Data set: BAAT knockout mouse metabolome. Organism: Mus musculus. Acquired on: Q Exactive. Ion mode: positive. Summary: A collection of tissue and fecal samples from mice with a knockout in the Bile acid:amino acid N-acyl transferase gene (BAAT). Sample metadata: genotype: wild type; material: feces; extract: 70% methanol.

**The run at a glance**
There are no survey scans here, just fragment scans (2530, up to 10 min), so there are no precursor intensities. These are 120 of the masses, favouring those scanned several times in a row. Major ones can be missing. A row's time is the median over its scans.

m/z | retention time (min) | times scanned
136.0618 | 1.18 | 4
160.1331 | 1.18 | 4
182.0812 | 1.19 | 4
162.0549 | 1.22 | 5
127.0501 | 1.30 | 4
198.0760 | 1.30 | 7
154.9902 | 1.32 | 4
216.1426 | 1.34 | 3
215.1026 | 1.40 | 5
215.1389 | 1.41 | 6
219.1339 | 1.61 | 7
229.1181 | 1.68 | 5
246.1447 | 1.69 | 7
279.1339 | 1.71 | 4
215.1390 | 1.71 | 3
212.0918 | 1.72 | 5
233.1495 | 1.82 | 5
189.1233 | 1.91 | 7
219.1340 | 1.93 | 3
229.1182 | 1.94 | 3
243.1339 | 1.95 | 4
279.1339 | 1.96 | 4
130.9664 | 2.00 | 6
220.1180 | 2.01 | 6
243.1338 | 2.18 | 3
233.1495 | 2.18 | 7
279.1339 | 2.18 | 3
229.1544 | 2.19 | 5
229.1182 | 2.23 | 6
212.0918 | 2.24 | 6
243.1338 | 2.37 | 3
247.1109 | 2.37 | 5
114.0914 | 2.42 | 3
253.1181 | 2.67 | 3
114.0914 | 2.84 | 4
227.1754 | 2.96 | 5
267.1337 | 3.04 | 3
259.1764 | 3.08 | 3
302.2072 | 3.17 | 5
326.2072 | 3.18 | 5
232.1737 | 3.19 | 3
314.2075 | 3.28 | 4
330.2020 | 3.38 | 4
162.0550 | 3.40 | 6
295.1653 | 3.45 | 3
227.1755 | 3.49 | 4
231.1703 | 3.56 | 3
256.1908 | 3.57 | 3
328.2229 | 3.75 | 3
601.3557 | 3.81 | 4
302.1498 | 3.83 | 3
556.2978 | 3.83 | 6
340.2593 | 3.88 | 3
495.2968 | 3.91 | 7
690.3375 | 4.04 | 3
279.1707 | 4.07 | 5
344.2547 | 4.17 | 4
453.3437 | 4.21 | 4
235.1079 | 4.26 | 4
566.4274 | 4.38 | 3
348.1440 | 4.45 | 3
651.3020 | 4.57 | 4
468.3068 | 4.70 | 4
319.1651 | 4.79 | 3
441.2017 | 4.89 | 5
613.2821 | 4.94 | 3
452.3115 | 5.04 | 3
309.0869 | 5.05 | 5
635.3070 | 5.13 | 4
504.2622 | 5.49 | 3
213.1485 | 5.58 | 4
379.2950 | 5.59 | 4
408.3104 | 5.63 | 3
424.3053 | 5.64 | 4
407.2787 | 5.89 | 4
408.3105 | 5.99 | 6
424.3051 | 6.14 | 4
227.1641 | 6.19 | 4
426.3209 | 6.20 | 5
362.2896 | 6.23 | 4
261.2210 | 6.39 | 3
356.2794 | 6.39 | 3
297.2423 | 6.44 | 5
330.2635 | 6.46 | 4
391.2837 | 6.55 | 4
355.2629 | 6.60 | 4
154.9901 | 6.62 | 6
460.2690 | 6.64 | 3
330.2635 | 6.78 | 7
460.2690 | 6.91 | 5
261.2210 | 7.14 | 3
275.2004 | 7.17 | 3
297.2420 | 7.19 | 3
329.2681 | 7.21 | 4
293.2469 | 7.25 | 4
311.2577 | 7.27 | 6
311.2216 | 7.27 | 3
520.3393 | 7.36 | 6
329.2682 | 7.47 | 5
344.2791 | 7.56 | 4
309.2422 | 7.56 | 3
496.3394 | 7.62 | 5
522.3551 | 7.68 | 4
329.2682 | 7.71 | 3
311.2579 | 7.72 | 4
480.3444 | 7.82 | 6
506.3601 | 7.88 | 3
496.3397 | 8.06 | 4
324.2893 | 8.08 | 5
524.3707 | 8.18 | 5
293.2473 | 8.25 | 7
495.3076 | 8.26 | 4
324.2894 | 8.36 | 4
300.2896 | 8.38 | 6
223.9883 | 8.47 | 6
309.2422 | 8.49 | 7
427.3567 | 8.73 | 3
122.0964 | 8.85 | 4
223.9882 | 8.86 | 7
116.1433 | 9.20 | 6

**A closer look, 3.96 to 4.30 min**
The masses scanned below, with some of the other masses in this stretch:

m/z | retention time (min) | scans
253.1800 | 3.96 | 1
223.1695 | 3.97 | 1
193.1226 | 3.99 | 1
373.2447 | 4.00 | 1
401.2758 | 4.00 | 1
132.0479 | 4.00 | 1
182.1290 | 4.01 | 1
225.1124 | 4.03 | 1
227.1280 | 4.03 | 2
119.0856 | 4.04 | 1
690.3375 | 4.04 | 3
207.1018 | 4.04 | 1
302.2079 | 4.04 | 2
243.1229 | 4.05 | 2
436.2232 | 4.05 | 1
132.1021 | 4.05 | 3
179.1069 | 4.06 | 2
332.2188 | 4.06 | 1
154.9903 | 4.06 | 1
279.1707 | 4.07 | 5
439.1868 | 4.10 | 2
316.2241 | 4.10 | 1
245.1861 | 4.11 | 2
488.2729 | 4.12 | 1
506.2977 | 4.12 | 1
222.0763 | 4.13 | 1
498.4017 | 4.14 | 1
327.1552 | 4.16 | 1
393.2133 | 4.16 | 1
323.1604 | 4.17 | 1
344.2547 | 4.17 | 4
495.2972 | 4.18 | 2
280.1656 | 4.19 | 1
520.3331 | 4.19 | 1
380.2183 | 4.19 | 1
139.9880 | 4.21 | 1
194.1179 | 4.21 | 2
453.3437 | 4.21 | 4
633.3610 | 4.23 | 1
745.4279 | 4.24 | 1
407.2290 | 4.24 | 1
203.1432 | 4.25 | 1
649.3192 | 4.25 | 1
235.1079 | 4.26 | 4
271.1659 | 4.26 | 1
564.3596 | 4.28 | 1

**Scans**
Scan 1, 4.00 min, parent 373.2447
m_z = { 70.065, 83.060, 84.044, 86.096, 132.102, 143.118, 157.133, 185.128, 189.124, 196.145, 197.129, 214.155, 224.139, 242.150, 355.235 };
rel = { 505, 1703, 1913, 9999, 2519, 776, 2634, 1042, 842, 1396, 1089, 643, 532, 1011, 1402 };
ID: Ion C17H33N4O5+, likely [M+H]+ of C17H32N4O5; structure open. Confidence 0.98.
Fragment ions:
- m/z 355.235 C17H31N4O4+ loss of H2O
- m/z 242.150 C11H20N3O3+
- m/z 224.139 C11H18N3O2+
- m/z 214.155 C10H20N3O2+
- m/z 197.129 C10H17N2O2+
- m/z 189.124 C8H17N2O3+
- m/z 185.128 C9H17N2O2+
- m/z 157.133 C8H17N2O+
- m/z 143.118 C7H15N2O+
- m/z 132.102 C6H14NO2+
- m/z 86.096 C5H12N+
- m/z 84.044 C4H6NO+
- m/z 83.060 C4H7N2+
- m/z 70.065 C4H8N+
Ranked candidates for C17H32N4O5 [M+H]+:
- Gln-Ile-Leu, CCC(C)C(NC(=O)C(N)CCC(N)=O)C(=O)NC(CC(C)C)C(=O)O: 8%
- Gln-Leu-Ile, CCC(C)C(NC(=O)C(CC(C)C)NC(=O)C(N)CCC(N)=O)C(=O)O: 5%
- Gln-Leu-Leu, CC(C)CC(NC(=O)C(CC(C)C)NC(=O)C(N)CCC(N)=O)C(=O)O: 5%
- not listed: 82%

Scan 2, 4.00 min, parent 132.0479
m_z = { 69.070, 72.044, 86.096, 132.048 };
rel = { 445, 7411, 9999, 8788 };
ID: Ion formula probably C5H10NOS+. May be an in-source fragment.

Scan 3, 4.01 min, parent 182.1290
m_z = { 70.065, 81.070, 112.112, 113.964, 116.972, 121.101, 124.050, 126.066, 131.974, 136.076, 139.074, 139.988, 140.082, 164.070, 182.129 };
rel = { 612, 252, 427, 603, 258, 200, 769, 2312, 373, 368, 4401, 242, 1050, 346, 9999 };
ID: Ion C9H16N3O+, likely [M+H]+ of C9H15N3O; structure open. Confidence 0.90.
Fragment ions:
- m/z 182.129 C9H16N3O+ precursor
- m/z 140.082 C6H10N3O+ loss of C3H6
- m/z 139.074 C6H9N3O+•
- m/z 136.076 C8H10NO+ loss of CH6N2
- m/z 126.066 C5H8N3O+ loss of C4H8
- m/z 124.050 C5H6N3O+ loss of C4H10
- m/z 112.112 C7H14N+ loss of C2H2N2O
- m/z 81.070 C6H9+
- m/z 70.065 C4H8N+

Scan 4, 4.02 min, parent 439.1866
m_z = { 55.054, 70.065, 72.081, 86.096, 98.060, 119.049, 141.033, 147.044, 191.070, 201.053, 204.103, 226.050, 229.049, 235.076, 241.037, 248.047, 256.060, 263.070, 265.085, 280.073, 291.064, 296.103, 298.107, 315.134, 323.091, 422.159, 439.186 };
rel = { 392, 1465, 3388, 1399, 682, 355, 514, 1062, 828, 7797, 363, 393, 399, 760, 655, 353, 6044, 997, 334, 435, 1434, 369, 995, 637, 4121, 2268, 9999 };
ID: Ion C24H27N2O6+, likely [M+H]+ of C24H26N2O6; structure open. A better scan would help confirm this. Confidence 0.79.
Fragment ions:
- m/z 439.186 C24H27N2O6+ precursor
- m/z 422.159 C24H24NO6+ loss of NH3
- m/z 323.091 C19H15O5+
- m/z 315.134 C17H19N2O4+
- m/z 298.107 C17H16NO4+
- m/z 291.064 C18H11O4+
- m/z 265.085 C17H13O3+
- m/z 263.070 C17H11O3+
- m/z 256.060 C14H10NO4+
- m/z 235.076 C16H11O2+
- m/z 229.049 C13H9O4+
- m/z 226.050 C13H8NO3+
- m/z 191.070 C11H11O3+
- m/z 147.044 C9H7O2+
- m/z 119.049 C8H7O+
- m/z 98.060 C5H8NO+
- m/z 86.096 C5H12N+
- m/z 72.081 C4H10N+
- m/z 70.065 C4H8N+
- m/z 55.054 C4H7+

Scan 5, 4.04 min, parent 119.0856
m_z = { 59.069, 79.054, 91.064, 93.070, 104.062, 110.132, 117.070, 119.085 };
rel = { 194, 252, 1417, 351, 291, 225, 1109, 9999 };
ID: The ion is C9H11+. A better scan would help confirm this.

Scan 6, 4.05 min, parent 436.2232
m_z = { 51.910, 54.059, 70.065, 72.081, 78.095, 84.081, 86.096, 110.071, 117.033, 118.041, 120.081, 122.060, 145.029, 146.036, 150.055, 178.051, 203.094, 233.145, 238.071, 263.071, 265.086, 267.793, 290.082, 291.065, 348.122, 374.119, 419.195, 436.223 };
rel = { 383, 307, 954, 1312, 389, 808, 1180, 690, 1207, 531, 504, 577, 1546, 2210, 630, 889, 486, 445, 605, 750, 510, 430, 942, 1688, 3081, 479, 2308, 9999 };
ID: Ion C25H30N3O4+, likely [M+H]+ of C25H29N3O4; structure open. Confidence 0.96.
Fragment ions:
- m/z 436.223 C25H30N3O4+ precursor
- m/z 419.195 C25H27N2O4+ loss of NH3
- m/z 291.065 C18H11O4+
- m/z 290.082 C18H12NO3+
- m/z 265.086 C17H13O3+
- m/z 263.071 C17H11O3+
- m/z 203.094 C12H13NO2+•
- m/z 150.055 C8H8NO2+
- m/z 145.029 C9H5O2+
- m/z 122.060 C7H8NO+
- m/z 120.081 C8H10N+
- m/z 118.041 C8H6O+•
- m/z 117.033 C8H5O+
- m/z 110.071 C5H8N3+
- m/z 86.096 C5H12N+
- m/z 84.081 C5H10N+
- m/z 72.081 C4H10N+
- m/z 70.065 C4H8N+
Ranked candidates for C25H29N3O4 [M+H]+:
- Cadabicine, O=C1C=Cc2ccc(O)c(c2)Oc2ccc(cc2)C=CC(=O)NCCCNCCCCN1: 28%
- O=C1C=Cc2ccc(cc2)Oc2cc(ccc2O)C=CC(=O)NCCCNCCCCN1 (in silico): 9%
- not listed: 63%

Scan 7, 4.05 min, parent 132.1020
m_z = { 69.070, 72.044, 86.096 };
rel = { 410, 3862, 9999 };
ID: Tentatively Leucine, CC(C)CC(N)C(=O)O or a related isomer (C6H13NO2, [M+H]+). Confidence 0.68.
Fragment ions:
- m/z 86.096 C5H12N+ loss of CH2O2
- m/z 72.044 C3H6NO+ loss of C3H8O
- m/z 69.070 C5H9+ loss of CH5NO2

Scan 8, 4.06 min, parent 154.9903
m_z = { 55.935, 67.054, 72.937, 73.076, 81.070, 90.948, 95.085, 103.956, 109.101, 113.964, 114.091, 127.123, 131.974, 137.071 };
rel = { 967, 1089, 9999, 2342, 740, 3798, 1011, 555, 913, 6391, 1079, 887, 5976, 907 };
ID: Likely inorganic or metal-containing ion. Confidence 0.80.

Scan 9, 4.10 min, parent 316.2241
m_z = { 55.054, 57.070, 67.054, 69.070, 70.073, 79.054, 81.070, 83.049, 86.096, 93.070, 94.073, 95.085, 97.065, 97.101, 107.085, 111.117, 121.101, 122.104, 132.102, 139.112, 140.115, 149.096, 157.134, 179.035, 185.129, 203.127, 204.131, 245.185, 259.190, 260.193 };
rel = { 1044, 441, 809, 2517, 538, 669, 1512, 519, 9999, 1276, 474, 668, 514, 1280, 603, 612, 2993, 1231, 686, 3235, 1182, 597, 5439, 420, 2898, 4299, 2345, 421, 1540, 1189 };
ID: Ion C15H30N3O4+, likely [M+H]+ of C15H29N3O4; structure open. Confidence 0.82.
Fragment ions:
- m/z 259.190 C14H27O4+ loss of CH3N3
- m/z 245.185 C12H25N2O3+ loss of C3H5NO
- m/z 203.127 C10H19O4+
- m/z 157.134 C8H17N2O+
- m/z 149.096 C10H13O+
- m/z 139.112 C9H15O+
- m/z 132.102 C6H14NO2+
- m/z 121.101 C9H13+
- m/z 111.117 C8H15+
- m/z 107.085 C8H11+
- m/z 97.101 C7H13+
- m/z 97.065 C6H9O+
- m/z 95.085 C7H11+
- m/z 93.070 C7H9+
- m/z 86.096 C5H12N+
- m/z 83.049 C5H7O+
- m/z 81.070 C6H9+
- m/z 79.054 C6H7+
- m/z 69.070 C5H9+
- m/z 67.054 C5H7+
- m/z 57.070 C4H9+
- m/z 55.054 C4H7+

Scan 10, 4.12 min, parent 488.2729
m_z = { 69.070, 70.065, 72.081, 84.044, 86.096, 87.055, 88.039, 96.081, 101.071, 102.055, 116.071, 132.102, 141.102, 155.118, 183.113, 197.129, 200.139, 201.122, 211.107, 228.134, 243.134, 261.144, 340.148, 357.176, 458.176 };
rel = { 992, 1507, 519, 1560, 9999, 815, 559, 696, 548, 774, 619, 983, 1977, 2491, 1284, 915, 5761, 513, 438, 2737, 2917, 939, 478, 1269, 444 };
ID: Ion C21H38N5O8+, likely [M+H]+ of C21H37N5O8; structure open. Confidence 0.72.
Fragment ions:
- m/z 357.176 C15H25N4O6+
- m/z 261.144 C11H21N2O5+
- m/z 243.134 C11H19N2O4+
- m/z 228.134 C10H18N3O3+
- m/z 211.107 C10H15N2O3+
- m/z 200.139 C9H18N3O2+
- m/z 197.129 C10H17N2O2+
- m/z 183.113 C9H15N2O2+
- m/z 155.118 C8H15N2O+
- m/z 141.102 C7H13N2O+
- m/z 132.102 C6H14NO2+
- m/z 116.071 C5H10NO2+
- m/z 102.055 C4H8NO2+
- m/z 101.071 C4H9N2O+
- m/z 96.081 C6H10N+
- m/z 88.039 C3H6NO2+
- m/z 87.055 C3H7N2O+
- m/z 86.096 C5H12N+
- m/z 84.044 C4H6NO+
- m/z 72.081 C4H10N+
- m/z 70.065 C4H8N+
- m/z 69.070 C5H9+

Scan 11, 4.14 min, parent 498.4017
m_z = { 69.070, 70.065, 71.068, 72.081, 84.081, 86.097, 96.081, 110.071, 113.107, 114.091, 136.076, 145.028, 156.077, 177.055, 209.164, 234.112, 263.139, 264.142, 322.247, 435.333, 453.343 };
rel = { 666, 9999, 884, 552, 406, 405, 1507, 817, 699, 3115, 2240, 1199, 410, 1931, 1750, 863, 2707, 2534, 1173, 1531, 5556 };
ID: Precursor loses C2H7N to 453.343. Low-mass fragments fit 136.076 C8H10NO+, 114.091 C6H12NO+, 113.107 C6H13N2+, 110.071 C5H8N3+, 96.081 C6H10N+, 72.081 C4H10N+, 70.065 C4H8N+, 69.070 C5H9+. Often a marker: 136.076 (tyrosine immonium), 70.065 (proline immonium); isomers are possible. Ranked ion formulas (unconfirmed): C26H52N5O4+ 0.09.

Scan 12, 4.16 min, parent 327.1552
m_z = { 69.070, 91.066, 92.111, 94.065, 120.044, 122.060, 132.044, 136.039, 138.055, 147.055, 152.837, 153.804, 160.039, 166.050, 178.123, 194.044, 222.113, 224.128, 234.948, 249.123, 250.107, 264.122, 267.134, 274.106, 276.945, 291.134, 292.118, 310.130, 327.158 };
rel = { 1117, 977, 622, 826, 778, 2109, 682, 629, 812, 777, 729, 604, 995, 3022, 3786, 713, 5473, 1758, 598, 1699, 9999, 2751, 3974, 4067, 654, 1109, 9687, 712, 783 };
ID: Ion C15H23N2O6+, likely [M+H]+ of C15H22N2O6; structure open. Confidence 0.85.
Fragment ions:
- m/z 327.158 C15H23N2O6+ precursor
- m/z 292.118 C15H18NO5+ loss of H2O + NH3
- m/z 291.134 C15H19N2O4+ loss of 2 H2O
- m/z 274.106 C15H16NO4+ loss of 2 H2O + NH3
- m/z 267.134 C13H19N2O4+ loss of C2H4O2
- m/z 264.122 C14H18NO4+ loss of CH5NO2
- m/z 250.107 C13H16NO4+ loss of C2H7NO2
- m/z 249.123 C13H17N2O3+ loss of C2H6O3
- m/z 224.128 C12H18NO3+
- m/z 222.113 C12H16NO3+
- m/z 194.044 C9H8NO4+
- m/z 178.123 C11H16NO+
- m/z 166.050 C8H8NO3+
- m/z 160.039 C9H6NO2+
- m/z 147.055 C8H7N2O+
- m/z 138.055 C7H8NO2+
- m/z 136.039 C7H6NO2+
- m/z 132.044 C8H6NO+
- m/z 122.060 C7H8NO+
- m/z 120.044 C7H6NO+
- m/z 94.065 C6H8N+
- m/z 69.070 C5H9+

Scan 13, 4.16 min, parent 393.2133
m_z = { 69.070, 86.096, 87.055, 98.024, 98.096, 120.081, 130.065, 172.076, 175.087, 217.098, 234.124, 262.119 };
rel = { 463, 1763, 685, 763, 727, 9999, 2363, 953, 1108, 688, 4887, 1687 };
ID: Tentatively Asn-Phe-Leu, CC(C)CC(NC(=O)C(Cc1ccccc1)NC(=O)C(N)CC(N)=O)C(=O)O or a related isomer (C19H28N4O5, [M+H]+). Confidence 0.52.
Fragment ions:
- m/z 262.119 C13H16N3O3+
- m/z 234.124 C12H16N3O2+
- m/z 175.087 C10H11N2O+
- m/z 172.076 C11H10NO+
- m/z 130.065 C9H8N+
- m/z 120.081 C8H10N+
- m/z 98.096 C6H12N+
- m/z 98.024 C4H4NO2+
- m/z 87.055 C3H7N2O+
- m/z 86.096 C5H12N+
- m/z 69.070 C5H9+
Ranked candidates for C19H28N4O5 [M+H]+:
- Asn-Phe-Leu, CC(C)CC(NC(=O)C(Cc1ccccc1)NC(=O)C(N)CC(N)=O)C(=O)O: 32%
- Asn-Phe-Ile, CCC(C)C(NC(=O)C(Cc1ccccc1)NC(=O)C(N)CC(N)=O)C(=O)O: 9%
- not listed: 59%

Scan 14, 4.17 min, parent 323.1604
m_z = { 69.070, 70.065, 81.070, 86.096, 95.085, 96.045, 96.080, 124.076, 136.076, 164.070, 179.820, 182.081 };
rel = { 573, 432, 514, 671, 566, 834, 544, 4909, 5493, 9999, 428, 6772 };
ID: Ion formula probably C16H23N2O5+. Confidence 0.51.
Fragment ions:
- m/z 182.081 C9H12NO3+
- m/z 164.070 C9H10NO2+
- m/z 136.076 C8H10NO+
- m/z 124.076 C7H10NO+
- m/z 96.080 C6H10N+
- m/z 96.045 C5H6NO+
- m/z 95.085 C7H11+
- m/z 86.096 C5H12N+
- m/z 81.070 C6H9+
- m/z 70.065 C4H8N+
- m/z 69.070 C5H9+

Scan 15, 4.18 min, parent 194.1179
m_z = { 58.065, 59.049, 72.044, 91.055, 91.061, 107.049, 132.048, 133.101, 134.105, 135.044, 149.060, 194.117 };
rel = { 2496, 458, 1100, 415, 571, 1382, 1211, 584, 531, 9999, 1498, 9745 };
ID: Tentatively (4-carboxyphenyl)methyl-trimethylazanium, C[N+](C)(C)Cc1ccc(C(=O)O)cc1 (C11H16NO2, [M]+). Confidence 0.54.
Fragment ions:
- m/z 194.117 C11H16NO2+ precursor
- m/z 149.060 C9H9O2+ loss of C2H7N
- m/z 135.044 C8H7O2+ loss of C3H9N
- m/z 133.101 C10H13+ loss of CH3NO2
- m/z 107.049 C7H7O+ loss of C4H9NO
- m/z 91.055 C7H7+
- m/z 72.044 C3H6NO+
- m/z 59.049 C3H7O+
- m/z 58.065 C3H8N+
Ranked candidates for C11H16NO2 [M]+:
- (4-carboxyphenyl)methyl-trimethylazanium, C[N+](C)(C)Cc1ccc(C(=O)O)cc1: 54%
- (3-carboxyphenyl)methyl-trimethylazanium, C[N+](C)(C)Cc1cccc(C(=O)O)c1: 6%
- not listed: 40%

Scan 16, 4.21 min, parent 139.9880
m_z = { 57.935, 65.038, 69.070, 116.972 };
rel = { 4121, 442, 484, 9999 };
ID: Likely inorganic or metal-containing ion. Confidence 0.65.

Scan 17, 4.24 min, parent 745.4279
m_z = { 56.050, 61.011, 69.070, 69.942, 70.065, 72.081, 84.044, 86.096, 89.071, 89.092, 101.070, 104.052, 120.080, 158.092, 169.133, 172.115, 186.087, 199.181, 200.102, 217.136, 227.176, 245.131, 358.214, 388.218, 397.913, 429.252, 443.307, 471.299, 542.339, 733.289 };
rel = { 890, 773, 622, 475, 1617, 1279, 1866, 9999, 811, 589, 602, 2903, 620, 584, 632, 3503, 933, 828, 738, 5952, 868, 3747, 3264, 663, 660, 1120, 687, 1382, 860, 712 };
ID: Low-mass fragments fit 169.133 C9H17N2O+, 158.092 C6H12N3O2+, 120.080 C8H10N+, 101.070 C4H9N2O+, 89.071 C3H9N2O+, 86.096 C5H12N+, 84.044 C4H6NO+, 72.081 C4H10N+, 70.065 C4H8N+, 69.070 C5H9+, 56.050 C3H6N+. Often a marker: 86.096 (leucine or isoleucine immonium), 84.044 (glutamate or glutamine fragment), 70.065 (proline immonium); isomers are possible.

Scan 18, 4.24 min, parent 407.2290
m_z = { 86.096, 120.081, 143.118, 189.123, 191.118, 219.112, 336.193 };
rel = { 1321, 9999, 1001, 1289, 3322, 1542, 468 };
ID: Ion C20H31N4O5+, likely [M+H]+ of C20H30N4O5; structure open. Confidence 0.99. Likely class: Polypeptides.
Fragment ions:
- m/z 219.112 C12H15N2O2+
- m/z 191.118 C11H15N2O+
- m/z 189.123 C8H17N2O3+
- m/z 143.118 C7H15N2O+
- m/z 120.081 C8H10N+
- m/z 86.096 C5H12N+
Ranked candidates for C20H30N4O5 [M+H]+:
- CCC(C)C(NC(=O)CNC(=O)C(Cc1ccccc1)NC(=O)C(C)N)C(=O)O (in silico): 10%
- CC(C)CC(NC(=O)CNC(=O)C(Cc1ccccc1)NC(=O)C(C)N)C(=O)O (in silico): 3%
- not listed: 87%

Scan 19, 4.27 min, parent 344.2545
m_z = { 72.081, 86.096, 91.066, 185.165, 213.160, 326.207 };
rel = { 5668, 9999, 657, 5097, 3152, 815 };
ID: Ion C17H34N3O4+, likely [M+H]+ of C17H33N3O4; structure open. Confidence 0.97.
Fragment ions:
- m/z 213.160 C11H21N2O2+
- m/z 185.165 C10H21N2O+
- m/z 86.096 C5H12N+
- m/z 72.081 C4H10N+
Ranked candidates for C17H33N3O4 [M+H]+:
- Val-Ile-Ile, CCC(C)C(NC(=O)C(NC(=O)C(N)C(C)C)C(C)CC)C(=O)O: 6%
- Val-Ile-Leu, CCC(C)C(NC(=O)C(N)C(C)C)C(=O)NC(CC(C)C)C(=O)O: 4%
- Val-Leu-Ile, CCC(C)C(NC(=O)C(CC(C)C)NC(=O)C(N)C(C)C)C(=O)O: 3%
- not listed: 87%

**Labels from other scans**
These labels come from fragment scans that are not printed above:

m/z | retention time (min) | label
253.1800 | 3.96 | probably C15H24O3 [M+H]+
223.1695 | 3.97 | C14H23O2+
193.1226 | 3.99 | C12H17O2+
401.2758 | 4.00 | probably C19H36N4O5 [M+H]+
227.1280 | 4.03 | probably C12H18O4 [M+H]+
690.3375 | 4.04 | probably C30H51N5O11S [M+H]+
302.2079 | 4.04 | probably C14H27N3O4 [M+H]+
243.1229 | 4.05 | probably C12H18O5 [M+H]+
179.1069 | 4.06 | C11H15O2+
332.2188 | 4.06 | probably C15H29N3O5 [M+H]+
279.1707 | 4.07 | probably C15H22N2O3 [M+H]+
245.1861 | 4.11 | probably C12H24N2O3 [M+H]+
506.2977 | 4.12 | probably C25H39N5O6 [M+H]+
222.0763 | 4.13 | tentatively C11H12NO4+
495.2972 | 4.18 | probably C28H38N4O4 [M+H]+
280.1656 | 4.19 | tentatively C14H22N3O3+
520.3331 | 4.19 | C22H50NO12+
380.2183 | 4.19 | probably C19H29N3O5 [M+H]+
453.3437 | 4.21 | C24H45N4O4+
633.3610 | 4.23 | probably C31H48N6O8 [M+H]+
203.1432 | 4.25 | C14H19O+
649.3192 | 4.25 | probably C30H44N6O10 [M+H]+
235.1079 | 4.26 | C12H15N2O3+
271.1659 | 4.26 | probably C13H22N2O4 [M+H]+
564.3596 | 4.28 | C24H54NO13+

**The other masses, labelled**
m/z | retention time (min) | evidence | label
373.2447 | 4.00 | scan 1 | probably C17H32N4O5 [M+H]+
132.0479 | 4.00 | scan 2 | tentatively C5H10NOS+
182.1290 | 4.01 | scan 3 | probably C9H15N3O [M+H]+
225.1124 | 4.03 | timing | probably [M+H-H2O]+ of the molecule that gives 243.1229 (C12H18O5)
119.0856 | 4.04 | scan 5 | probably C9H11+
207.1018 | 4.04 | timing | probably [M+H-2H2O]+ of the molecule that gives 243.1229 (C12H18O5)
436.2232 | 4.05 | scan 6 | probably C25H29N3O4 [M+H]+
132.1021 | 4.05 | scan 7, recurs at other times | tentatively Leucine or an isomer, C6H13NO2 [M+H]+ (perhaps background, or a peak's tail)
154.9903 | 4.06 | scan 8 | probably an inorganic or metal-containing ion
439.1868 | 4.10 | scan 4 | probably C24H26N2O6 [M+H]+
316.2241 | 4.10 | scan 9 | probably C15H29N3O4 [M+H]+
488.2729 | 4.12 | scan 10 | probably C21H37N5O8 [M+H]+
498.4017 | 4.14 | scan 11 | unknown
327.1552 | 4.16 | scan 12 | probably C15H22N2O6 [M+H]+
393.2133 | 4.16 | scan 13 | tentatively Asn-Phe-Leu or an isomer, C19H28N4O5 [M+H]+
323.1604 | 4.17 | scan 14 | tentatively C16H23N2O5+
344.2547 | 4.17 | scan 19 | probably C17H33N3O4 [M+H]+
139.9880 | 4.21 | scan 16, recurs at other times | probably an inorganic or metal-containing ion (perhaps background, or a peak's tail)
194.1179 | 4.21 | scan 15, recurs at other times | tentatively (4-carboxyphenyl)methyl-trimethylazanium, C11H16NO2 [M]+, usually a lab contaminant (perhaps background, or a peak's tail)
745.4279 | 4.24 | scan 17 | unknown
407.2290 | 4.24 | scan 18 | probably C20H30N4O5 [M+H]+

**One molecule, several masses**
- At 4.05 min, 3 masses probably come from one molecule, C12H18O5: 243.1229 [M+H]+, 225.1124 [M+H-H2O]+ and 207.1018 [M+H-2H2O]+.